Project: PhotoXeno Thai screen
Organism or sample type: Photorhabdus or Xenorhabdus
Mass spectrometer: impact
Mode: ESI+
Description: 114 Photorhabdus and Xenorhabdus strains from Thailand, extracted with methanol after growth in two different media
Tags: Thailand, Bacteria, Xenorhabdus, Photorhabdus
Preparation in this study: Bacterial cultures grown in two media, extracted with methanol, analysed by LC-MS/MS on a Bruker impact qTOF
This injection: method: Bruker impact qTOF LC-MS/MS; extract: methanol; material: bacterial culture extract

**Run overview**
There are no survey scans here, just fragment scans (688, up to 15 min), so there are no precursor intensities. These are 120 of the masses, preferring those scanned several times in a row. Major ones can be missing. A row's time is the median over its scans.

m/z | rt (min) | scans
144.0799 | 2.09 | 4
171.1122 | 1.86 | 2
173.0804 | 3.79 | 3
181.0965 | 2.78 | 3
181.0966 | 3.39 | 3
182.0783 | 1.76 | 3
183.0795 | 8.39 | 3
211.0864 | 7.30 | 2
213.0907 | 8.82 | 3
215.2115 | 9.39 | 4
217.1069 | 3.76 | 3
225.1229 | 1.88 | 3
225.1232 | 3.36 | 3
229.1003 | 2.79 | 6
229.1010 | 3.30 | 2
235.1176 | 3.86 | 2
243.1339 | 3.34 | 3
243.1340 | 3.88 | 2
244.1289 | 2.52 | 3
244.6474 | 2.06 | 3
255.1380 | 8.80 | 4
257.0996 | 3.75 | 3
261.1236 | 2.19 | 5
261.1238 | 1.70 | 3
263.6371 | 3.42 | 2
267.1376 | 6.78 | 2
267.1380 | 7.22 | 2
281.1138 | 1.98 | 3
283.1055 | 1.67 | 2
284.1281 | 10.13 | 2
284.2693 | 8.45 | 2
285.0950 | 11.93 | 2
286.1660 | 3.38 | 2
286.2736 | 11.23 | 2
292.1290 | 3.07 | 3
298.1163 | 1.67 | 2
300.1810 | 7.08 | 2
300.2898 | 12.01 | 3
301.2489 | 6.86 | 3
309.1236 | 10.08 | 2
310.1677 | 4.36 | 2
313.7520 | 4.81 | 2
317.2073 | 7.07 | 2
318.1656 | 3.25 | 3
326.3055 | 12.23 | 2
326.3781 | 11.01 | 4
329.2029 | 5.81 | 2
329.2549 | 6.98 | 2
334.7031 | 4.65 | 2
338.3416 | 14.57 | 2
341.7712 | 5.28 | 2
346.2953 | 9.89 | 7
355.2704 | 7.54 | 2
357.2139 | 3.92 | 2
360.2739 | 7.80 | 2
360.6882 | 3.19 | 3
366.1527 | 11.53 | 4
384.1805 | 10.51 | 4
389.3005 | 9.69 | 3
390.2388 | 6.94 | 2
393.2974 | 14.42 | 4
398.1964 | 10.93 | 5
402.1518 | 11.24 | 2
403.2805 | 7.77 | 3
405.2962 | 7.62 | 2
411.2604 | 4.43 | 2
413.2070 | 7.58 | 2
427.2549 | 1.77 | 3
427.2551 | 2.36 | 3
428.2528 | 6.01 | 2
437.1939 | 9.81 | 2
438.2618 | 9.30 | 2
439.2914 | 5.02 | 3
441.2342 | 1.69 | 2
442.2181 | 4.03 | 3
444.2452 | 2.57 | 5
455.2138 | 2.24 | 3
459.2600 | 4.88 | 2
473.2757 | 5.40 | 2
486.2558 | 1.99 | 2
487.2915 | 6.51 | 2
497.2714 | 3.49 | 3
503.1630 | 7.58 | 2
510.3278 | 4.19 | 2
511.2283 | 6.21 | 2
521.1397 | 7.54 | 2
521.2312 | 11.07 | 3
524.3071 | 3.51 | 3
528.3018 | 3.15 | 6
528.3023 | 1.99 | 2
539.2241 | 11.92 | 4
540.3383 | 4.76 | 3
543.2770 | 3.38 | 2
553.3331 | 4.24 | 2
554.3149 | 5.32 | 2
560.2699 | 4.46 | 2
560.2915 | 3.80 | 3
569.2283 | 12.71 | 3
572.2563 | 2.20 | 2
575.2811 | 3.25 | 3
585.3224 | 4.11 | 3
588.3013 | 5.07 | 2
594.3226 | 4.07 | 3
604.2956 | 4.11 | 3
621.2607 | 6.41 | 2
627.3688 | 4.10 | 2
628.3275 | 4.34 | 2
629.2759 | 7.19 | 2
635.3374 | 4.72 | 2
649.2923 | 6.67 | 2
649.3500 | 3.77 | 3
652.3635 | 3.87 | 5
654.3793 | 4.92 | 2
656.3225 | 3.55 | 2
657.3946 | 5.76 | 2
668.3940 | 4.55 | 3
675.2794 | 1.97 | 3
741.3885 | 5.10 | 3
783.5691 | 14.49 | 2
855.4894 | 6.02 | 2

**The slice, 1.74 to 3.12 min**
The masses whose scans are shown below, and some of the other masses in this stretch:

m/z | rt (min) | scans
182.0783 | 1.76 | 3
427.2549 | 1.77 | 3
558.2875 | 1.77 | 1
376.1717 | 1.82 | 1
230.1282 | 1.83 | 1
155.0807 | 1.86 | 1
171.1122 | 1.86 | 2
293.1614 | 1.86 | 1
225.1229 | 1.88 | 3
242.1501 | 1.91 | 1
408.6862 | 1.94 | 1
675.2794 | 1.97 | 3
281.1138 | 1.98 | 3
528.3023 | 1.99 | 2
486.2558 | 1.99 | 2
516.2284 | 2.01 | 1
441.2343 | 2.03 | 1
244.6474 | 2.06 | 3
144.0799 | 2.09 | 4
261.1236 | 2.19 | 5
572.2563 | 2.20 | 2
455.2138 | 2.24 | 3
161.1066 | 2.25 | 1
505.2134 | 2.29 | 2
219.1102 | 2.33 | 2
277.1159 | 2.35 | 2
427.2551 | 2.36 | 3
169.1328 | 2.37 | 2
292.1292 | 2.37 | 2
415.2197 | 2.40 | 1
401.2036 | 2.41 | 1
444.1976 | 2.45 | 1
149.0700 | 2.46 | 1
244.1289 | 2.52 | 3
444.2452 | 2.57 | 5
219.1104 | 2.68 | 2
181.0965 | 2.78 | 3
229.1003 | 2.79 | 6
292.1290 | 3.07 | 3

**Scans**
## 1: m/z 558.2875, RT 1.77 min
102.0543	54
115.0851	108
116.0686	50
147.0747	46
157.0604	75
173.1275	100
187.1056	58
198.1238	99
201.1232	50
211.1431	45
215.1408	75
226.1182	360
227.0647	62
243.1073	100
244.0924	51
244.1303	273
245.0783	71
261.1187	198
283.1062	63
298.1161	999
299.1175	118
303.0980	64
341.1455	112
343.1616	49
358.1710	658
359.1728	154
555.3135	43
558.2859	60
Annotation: Likely formula C23H39N7O9 ([M+H]+, ion C23H40N7O9+). Likely class: Polypeptides.
Fragment ions:
  558.2859 C23H40N7O9+ (precursor)
  358.1710 C14H24N5O6+
  343.1616 C14H23N4O6+
  341.1455 C14H21N4O6+
  283.1062 C16H15N2O3+
  261.1187 C9H17N4O5+
  226.1182 C10H16N3O3+
  215.1408 C15H19O+
  211.1431 C11H19N2O2+
  201.1232 C9H17N2O3+
  187.1056 C8H15N2O3+
  173.1275 C8H17N2O2+
  157.0604 C6H9N2O3+
  147.0747 C5H11N2O3+
  115.0851 C5H11N2O+
  102.0543 C4H8NO2+

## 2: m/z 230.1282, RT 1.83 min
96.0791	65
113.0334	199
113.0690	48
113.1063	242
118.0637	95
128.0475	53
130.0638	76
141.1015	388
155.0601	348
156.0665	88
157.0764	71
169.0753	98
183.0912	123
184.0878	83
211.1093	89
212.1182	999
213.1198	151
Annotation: C13H16N3O+ fits the precursor's mass; [M+H]+ of C13H15N3O. Structure not assigned.
Fragment ions:
  212.1182 C13H14N3+ loss of H2O
  183.0912 C12H11N2+ loss of CH5NO
  169.0753 C11H9N2+ loss of C2H7NO
  157.0764 C10H9N2+ loss of C3H7NO
  155.0601 C10H7N2+ loss of C3H9NO
  141.1015 C7H13N2O+ loss of C6H3N
  130.0638 C9H8N+
  128.0475 C9H6N+
  118.0637 C8H8N+
  113.0690 C5H9N2O+
  96.0791 C6H10N+

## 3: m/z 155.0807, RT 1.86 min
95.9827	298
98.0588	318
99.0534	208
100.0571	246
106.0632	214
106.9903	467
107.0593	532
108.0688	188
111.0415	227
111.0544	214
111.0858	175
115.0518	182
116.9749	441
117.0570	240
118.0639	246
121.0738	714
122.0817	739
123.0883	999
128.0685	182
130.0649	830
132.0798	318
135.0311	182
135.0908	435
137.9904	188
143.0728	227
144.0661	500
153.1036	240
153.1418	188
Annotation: No formula scored well. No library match.

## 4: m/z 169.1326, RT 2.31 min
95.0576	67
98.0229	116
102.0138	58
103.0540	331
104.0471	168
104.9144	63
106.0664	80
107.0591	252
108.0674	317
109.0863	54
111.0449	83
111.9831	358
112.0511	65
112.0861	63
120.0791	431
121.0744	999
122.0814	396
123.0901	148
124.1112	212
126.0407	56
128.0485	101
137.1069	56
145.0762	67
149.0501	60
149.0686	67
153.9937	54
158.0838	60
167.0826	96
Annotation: Ion formula C9H17N2O+; adduct and structure open. May be an in-source fragment.
Fragment ions:
  137.1069 C8H13N2+ loss of CH4O
  124.1112 C8H14N+ loss of CH3NO
  123.0901 C7H11N2+ loss of C2H6O
  121.0744 C7H9N2+
  107.0591 C6H7N2+
  106.0664 C7H8N+

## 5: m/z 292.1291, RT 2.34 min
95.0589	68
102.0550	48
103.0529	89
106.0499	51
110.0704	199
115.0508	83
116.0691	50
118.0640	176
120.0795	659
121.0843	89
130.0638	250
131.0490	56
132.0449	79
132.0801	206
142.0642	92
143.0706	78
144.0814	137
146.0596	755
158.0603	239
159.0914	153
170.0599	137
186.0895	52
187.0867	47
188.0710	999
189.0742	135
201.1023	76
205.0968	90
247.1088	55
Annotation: Likely formula C14H17N3O4 ([M+H]+, ion C14H18N3O4+). Likely class: Carboxylic acids and derivatives.
Fragment ions:
  247.1088 C13H15N2O3+ loss of CH3NO
  205.0968 C11H13N2O2+ loss of C3H5NO2
  201.1023 C12H13N2O+ loss of C2H5NO3
  188.0710 C11H10NO2+
  187.0867 C11H11N2O+
  186.0895 C12H12NO+
  170.0599 C11H8NO+
  159.0914 C10H11N2+
  158.0603 C10H8NO+
  146.0596 C9H8NO+
  144.0814 C10H10N+
  143.0706 C7H11O3+
  142.0642 C10H8N+
  132.0801 C9H10N+
  132.0449 C8H6NO+
  131.0490 C9H7O+
  130.0638 C9H8N+
  118.0640 C8H8N+
  116.0691 C5H10NO2+
  115.0508 C4H7N2O2+
  110.0704 C5H8N3+
  106.0499 C3H8NO3+
  103.0529 C8H7+
  102.0550 C4H8NO2+
  95.0589 C5H7N2+
Possible structures for C14H17N3O4 [M+H]+ (probability):
  NC(CO)C(=O)NC(Cc1c[nH]c2ccccc12)C(=O)O 10%
  other 90%

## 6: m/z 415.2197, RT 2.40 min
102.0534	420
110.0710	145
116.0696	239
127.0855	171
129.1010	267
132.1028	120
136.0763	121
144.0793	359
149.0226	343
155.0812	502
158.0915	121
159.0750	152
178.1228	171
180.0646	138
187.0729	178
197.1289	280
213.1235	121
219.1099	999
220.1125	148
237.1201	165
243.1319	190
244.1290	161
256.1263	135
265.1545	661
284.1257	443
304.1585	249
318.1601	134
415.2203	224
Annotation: Best ion formula, uncertain: C23H31N2O5+.
Fragment ions:
  415.2203 C23H31N2O5+ (precursor)
  284.1257 C17H18NO3+
  243.1319 C11H19N2O4+
  237.1201 C12H17N2O3+
  219.1099 C12H15N2O2+
  213.1235 C10H17N2O3+
  197.1289 C10H17N2O2+
  187.0729 C12H11O2+
  180.0646 C9H10NO3+
  178.1228 C11H16NO+
  159.0750 C6H11N2O3+
  155.0812 C7H11N2O2+
  149.0226 C8H5O3+
  144.0793 C10H10N+
  136.0763 C8H10NO+
  132.1028 C6H14NO2+
  129.1010 C6H13N2O+
  127.0855 C6H11N2O+
  116.0696 C5H10NO2+
  102.0534 C4H8NO2+

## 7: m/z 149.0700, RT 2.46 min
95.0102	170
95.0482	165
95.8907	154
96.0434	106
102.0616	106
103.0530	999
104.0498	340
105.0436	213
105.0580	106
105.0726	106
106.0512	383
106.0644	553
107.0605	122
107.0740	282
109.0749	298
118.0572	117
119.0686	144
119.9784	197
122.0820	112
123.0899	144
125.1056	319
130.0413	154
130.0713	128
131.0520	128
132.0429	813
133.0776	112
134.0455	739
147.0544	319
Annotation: Likely formula C8H8N2O ([M+H]+, ion C8H9N2O+).
Fragment ions:
  132.0429 C8H6NO+ loss of NH3
  107.0605 C6H7N2+ loss of C2H2O
  106.0644 C7H8N+ loss of HNCO
  105.0436 C6H5N2+ loss of C2H4O
  104.0498 C7H6N+ loss of CH3NO
  96.0434 C5H6NO+ loss of C3H3N
  95.0482 C6H7O+ loss of C2H2N2
Possible structures for C8H8N2O [M+H]+ (probability):
  5-methoxybenzimidazole, COc1ccc2nc[nH]c2c1 25%
  other 75%

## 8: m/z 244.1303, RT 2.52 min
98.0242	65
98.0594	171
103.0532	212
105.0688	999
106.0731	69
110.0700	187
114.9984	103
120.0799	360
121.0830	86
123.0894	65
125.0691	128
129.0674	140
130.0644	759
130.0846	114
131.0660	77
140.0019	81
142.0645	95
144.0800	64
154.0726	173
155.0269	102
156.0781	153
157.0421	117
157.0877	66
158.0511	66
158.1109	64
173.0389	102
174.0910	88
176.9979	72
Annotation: Tentative formulas, best first: C15H18NO2+ 0.50. The first would be C15H17NO2 as [M+H]+. If C15H18NO2+: fragment formulas: 174.0910 C11H12NO+, 156.0781 C11H10N+, 144.0800 C10H10N+, 142.0645 C10H8N+, 130.0846 C6H12NO2+, 130.0644 C9H8N+, 129.0674 C10H9+, 105.0688 C8H9+, 103.0532 C8H7+, 98.0594 C5H8NO+, 98.0242 C4H4NO2+. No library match.

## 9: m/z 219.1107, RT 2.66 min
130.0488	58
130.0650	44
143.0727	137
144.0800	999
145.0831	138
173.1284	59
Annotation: Best ion formula, uncertain: C12H15N2O2+. A better scan would help confirm this.
Fragment ions:
  144.0800 C10H10N+ loss of C2H5NO2
  130.0650 C9H8N+ loss of C3H7NO2

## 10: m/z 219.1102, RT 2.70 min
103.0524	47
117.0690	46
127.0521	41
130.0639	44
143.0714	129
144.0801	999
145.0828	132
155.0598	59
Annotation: Best ion formula, uncertain: C12H15N2O2+. A better scan would help confirm this.
Fragment ions:
  155.0598 C10H7N2+
  144.0801 C10H10N+ loss of C2H5NO2
  130.0639 C9H8N+ loss of C3H7NO2
  127.0521 C10H7+ loss of C2H8N2O2
  117.0690 C9H9+
  103.0524 C8H7+

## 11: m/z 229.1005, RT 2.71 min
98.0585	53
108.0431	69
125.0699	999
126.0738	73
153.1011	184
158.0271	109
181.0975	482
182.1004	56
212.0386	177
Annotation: [M+H]+ of C10H16N2O2S; a weak lead is cyclo(methionylpropyl), CSCCC1NC(=O)C2CCCN2C1=O or something close to it.
Fragment ions:
  181.0975 C9H13N2O2+ loss of CH4S
  158.0271 C6H8NO2S+ loss of C4H9N
  153.1011 C8H13N2O+ loss of C2H4OS
  125.0699 C6H9N2O+
  108.0431 C6H6NO+
  98.0585 C5H8NO+

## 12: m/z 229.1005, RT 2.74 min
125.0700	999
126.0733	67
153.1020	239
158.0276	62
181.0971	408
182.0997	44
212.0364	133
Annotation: [M+H]+ of C10H16N2O2S; a weak lead is cyclo(methionylpropyl), CSCCC1NC(=O)C2CCCN2C1=O or something close to it.
Fragment ions:
  181.0971 C9H13N2O2+ loss of CH4S
  158.0276 C6H8NO2S+ loss of C4H9N
  153.1020 C8H13N2O+ loss of C2H4OS
  125.0700 C6H9N2O+

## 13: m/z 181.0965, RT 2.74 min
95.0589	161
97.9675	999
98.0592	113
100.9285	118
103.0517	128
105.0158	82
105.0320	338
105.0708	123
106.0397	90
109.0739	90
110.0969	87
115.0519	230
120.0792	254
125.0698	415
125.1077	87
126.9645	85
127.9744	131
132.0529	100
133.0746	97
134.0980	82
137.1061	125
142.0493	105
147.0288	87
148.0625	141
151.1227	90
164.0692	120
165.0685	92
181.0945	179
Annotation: Best ion formula, uncertain: C9H13N2O2+. A better scan would help confirm this.
Fragment ions:
  181.0945 C9H13N2O2+ (precursor)
  164.0692 C9H10NO2+ loss of NH3
  137.1061 C8H13N2+ loss of CO2
  133.0746 C8H9N2+ loss of CH4O2
  125.1077 C7H13N2+ loss of C2O2
  125.0698 C6H9N2O+ loss of C3H4O
  110.0969 C7H12N+ loss of C2HNO2
  109.0739 C6H9N2+ loss of C3H4O2
  105.0708 C8H9+ loss of CH4N2O2
  105.0320 C7H5O+ loss of C2H8N2O
  103.0517 C8H7+ loss of CH6N2O2
  98.0592 C5H8NO+ loss of C4H5NO
  95.0589 C5H7N2+ loss of C4H6O2

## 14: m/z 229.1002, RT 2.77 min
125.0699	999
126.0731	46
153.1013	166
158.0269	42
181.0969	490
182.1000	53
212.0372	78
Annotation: [M+H]+ of C10H16N2O2S; a weak lead is cyclo(methionylpropyl), CSCCC1NC(=O)C2CCCN2C1=O or something close to it.
Fragment ions:
  181.0969 C9H13N2O2+ loss of CH4S
  158.0269 C6H8NO2S+ loss of C4H9N
  153.1013 C8H13N2O+ loss of C2H4OS
  125.0699 C6H9N2O+

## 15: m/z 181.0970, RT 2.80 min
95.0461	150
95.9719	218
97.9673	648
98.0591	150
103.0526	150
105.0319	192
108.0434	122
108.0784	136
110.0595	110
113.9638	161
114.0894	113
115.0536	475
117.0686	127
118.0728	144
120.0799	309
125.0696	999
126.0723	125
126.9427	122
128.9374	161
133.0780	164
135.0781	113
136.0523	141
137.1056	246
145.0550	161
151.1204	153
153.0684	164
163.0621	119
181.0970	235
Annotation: Best ion formula, uncertain: C9H13N2O2+. A better scan would help confirm this.

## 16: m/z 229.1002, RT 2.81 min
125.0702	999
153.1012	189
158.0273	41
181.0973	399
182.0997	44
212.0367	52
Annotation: [M+H]+ of C10H16N2O2S; a weak lead is cyclo(methionylpropyl), CSCCC1NC(=O)C2CCCN2C1=O or something close to it.
Fragment ions:
  181.0973 C9H13N2O2+ loss of CH4S
  158.0273 C6H8NO2S+ loss of C4H9N
  153.1012 C8H13N2O+ loss of C2H4OS
  125.0702 C6H9N2O+

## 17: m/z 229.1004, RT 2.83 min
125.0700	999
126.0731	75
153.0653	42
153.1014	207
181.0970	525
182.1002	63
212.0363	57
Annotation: [M+H]+ of C10H16N2O2S; a weak lead is cyclo(methionylpropyl), CSCCC1NC(=O)C2CCCN2C1=O or something close to it.
Fragment ions:
  181.0970 C9H13N2O2+ loss of CH4S
  153.1014 C8H13N2O+ loss of C2H4OS
  153.0653 C7H9N2O2+ loss of C3H8S
  125.0700 C6H9N2O+

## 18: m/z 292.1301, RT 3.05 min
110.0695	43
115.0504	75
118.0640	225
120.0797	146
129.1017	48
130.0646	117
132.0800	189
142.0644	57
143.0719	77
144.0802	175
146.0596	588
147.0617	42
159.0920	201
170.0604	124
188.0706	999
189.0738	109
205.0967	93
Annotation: [M+H]+ of C14H17N3O4; a weak lead is NC(CO)C(=O)NC(Cc1c[nH]c2ccccc12)C(=O)O or something close to it. Likely class: Carboxylic acids and derivatives.
Fragment ions:
  205.0967 C11H13N2O2+ loss of C3H5NO2
  188.0706 C11H10NO2+
  170.0604 C11H8NO+
  159.0920 C10H11N2+
  146.0596 C9H8NO+
  144.0802 C10H10N+
  142.0644 C10H8N+
  132.0800 C9H10N+
  130.0646 C9H8N+
  129.1017 C6H13N2O+
  118.0640 C8H8N+
  115.0504 C4H7N2O2+
  110.0695 C5H8N3+

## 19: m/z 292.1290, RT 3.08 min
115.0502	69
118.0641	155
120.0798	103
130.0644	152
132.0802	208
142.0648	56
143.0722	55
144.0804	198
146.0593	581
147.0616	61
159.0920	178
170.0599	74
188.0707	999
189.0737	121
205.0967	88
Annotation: [M+H]+ of C14H17N3O4; a weak lead is NC(CO)C(=O)NC(Cc1c[nH]c2ccccc12)C(=O)O or something close to it. Likely class: Carboxylic acids and derivatives.
Fragment ions:
  205.0967 C11H13N2O2+ loss of C3H5NO2
  188.0707 C11H10NO2+
  170.0599 C11H8NO+
  159.0920 C10H11N2+
  146.0593 C9H8NO+
  144.0804 C10H10N+
  142.0648 C10H8N+
  132.0802 C9H10N+
  130.0644 C9H8N+
  118.0641 C8H8N+
  115.0502 C4H7N2O2+

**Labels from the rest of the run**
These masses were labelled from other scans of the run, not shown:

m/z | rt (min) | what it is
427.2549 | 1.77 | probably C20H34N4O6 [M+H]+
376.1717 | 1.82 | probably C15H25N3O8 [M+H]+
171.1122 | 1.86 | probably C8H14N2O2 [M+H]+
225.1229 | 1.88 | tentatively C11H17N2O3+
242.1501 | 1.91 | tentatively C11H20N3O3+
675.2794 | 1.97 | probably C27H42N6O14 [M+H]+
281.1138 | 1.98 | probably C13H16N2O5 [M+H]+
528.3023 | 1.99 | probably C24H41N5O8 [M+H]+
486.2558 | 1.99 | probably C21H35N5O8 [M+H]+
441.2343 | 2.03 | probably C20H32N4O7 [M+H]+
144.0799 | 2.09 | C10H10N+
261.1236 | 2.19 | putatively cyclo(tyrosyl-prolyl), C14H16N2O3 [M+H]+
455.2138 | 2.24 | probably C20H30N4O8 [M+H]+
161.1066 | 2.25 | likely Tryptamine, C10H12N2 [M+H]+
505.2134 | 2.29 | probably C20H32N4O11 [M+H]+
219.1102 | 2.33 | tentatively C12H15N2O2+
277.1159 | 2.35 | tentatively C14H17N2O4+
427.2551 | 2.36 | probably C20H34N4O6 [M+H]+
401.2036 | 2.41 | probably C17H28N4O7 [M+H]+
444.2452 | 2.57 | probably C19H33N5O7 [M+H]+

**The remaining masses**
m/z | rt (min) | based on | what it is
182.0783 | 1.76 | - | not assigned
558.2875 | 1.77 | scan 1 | probably C23H39N7O9 [M+H]+
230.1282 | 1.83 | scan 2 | probably C13H15N3O [M+H]+
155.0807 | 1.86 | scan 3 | not assigned
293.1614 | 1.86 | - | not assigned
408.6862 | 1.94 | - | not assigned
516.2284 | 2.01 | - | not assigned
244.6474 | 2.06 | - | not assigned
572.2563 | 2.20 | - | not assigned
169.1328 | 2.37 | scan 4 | C9H17N2O+
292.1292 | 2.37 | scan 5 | probably C14H17N3O4 [M+H]+
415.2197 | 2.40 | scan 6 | tentatively C23H31N2O5+
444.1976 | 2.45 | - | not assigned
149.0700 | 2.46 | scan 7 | probably C8H8N2O [M+H]+
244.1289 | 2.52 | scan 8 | not assigned
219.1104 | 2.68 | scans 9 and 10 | tentatively C12H15N2O2+
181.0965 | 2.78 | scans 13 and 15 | tentatively C9H13N2O2+
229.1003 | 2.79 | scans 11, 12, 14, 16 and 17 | tentatively cyclo(methionylpropyl) or an isomer, C10H16N2O2S [M+H]+
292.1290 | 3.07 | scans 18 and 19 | tentatively NC(CO)C(=O)NC(Cc1c[nH]c2ccccc12)C(=O)O or an isomer, C14H17N3O4 [M+H]+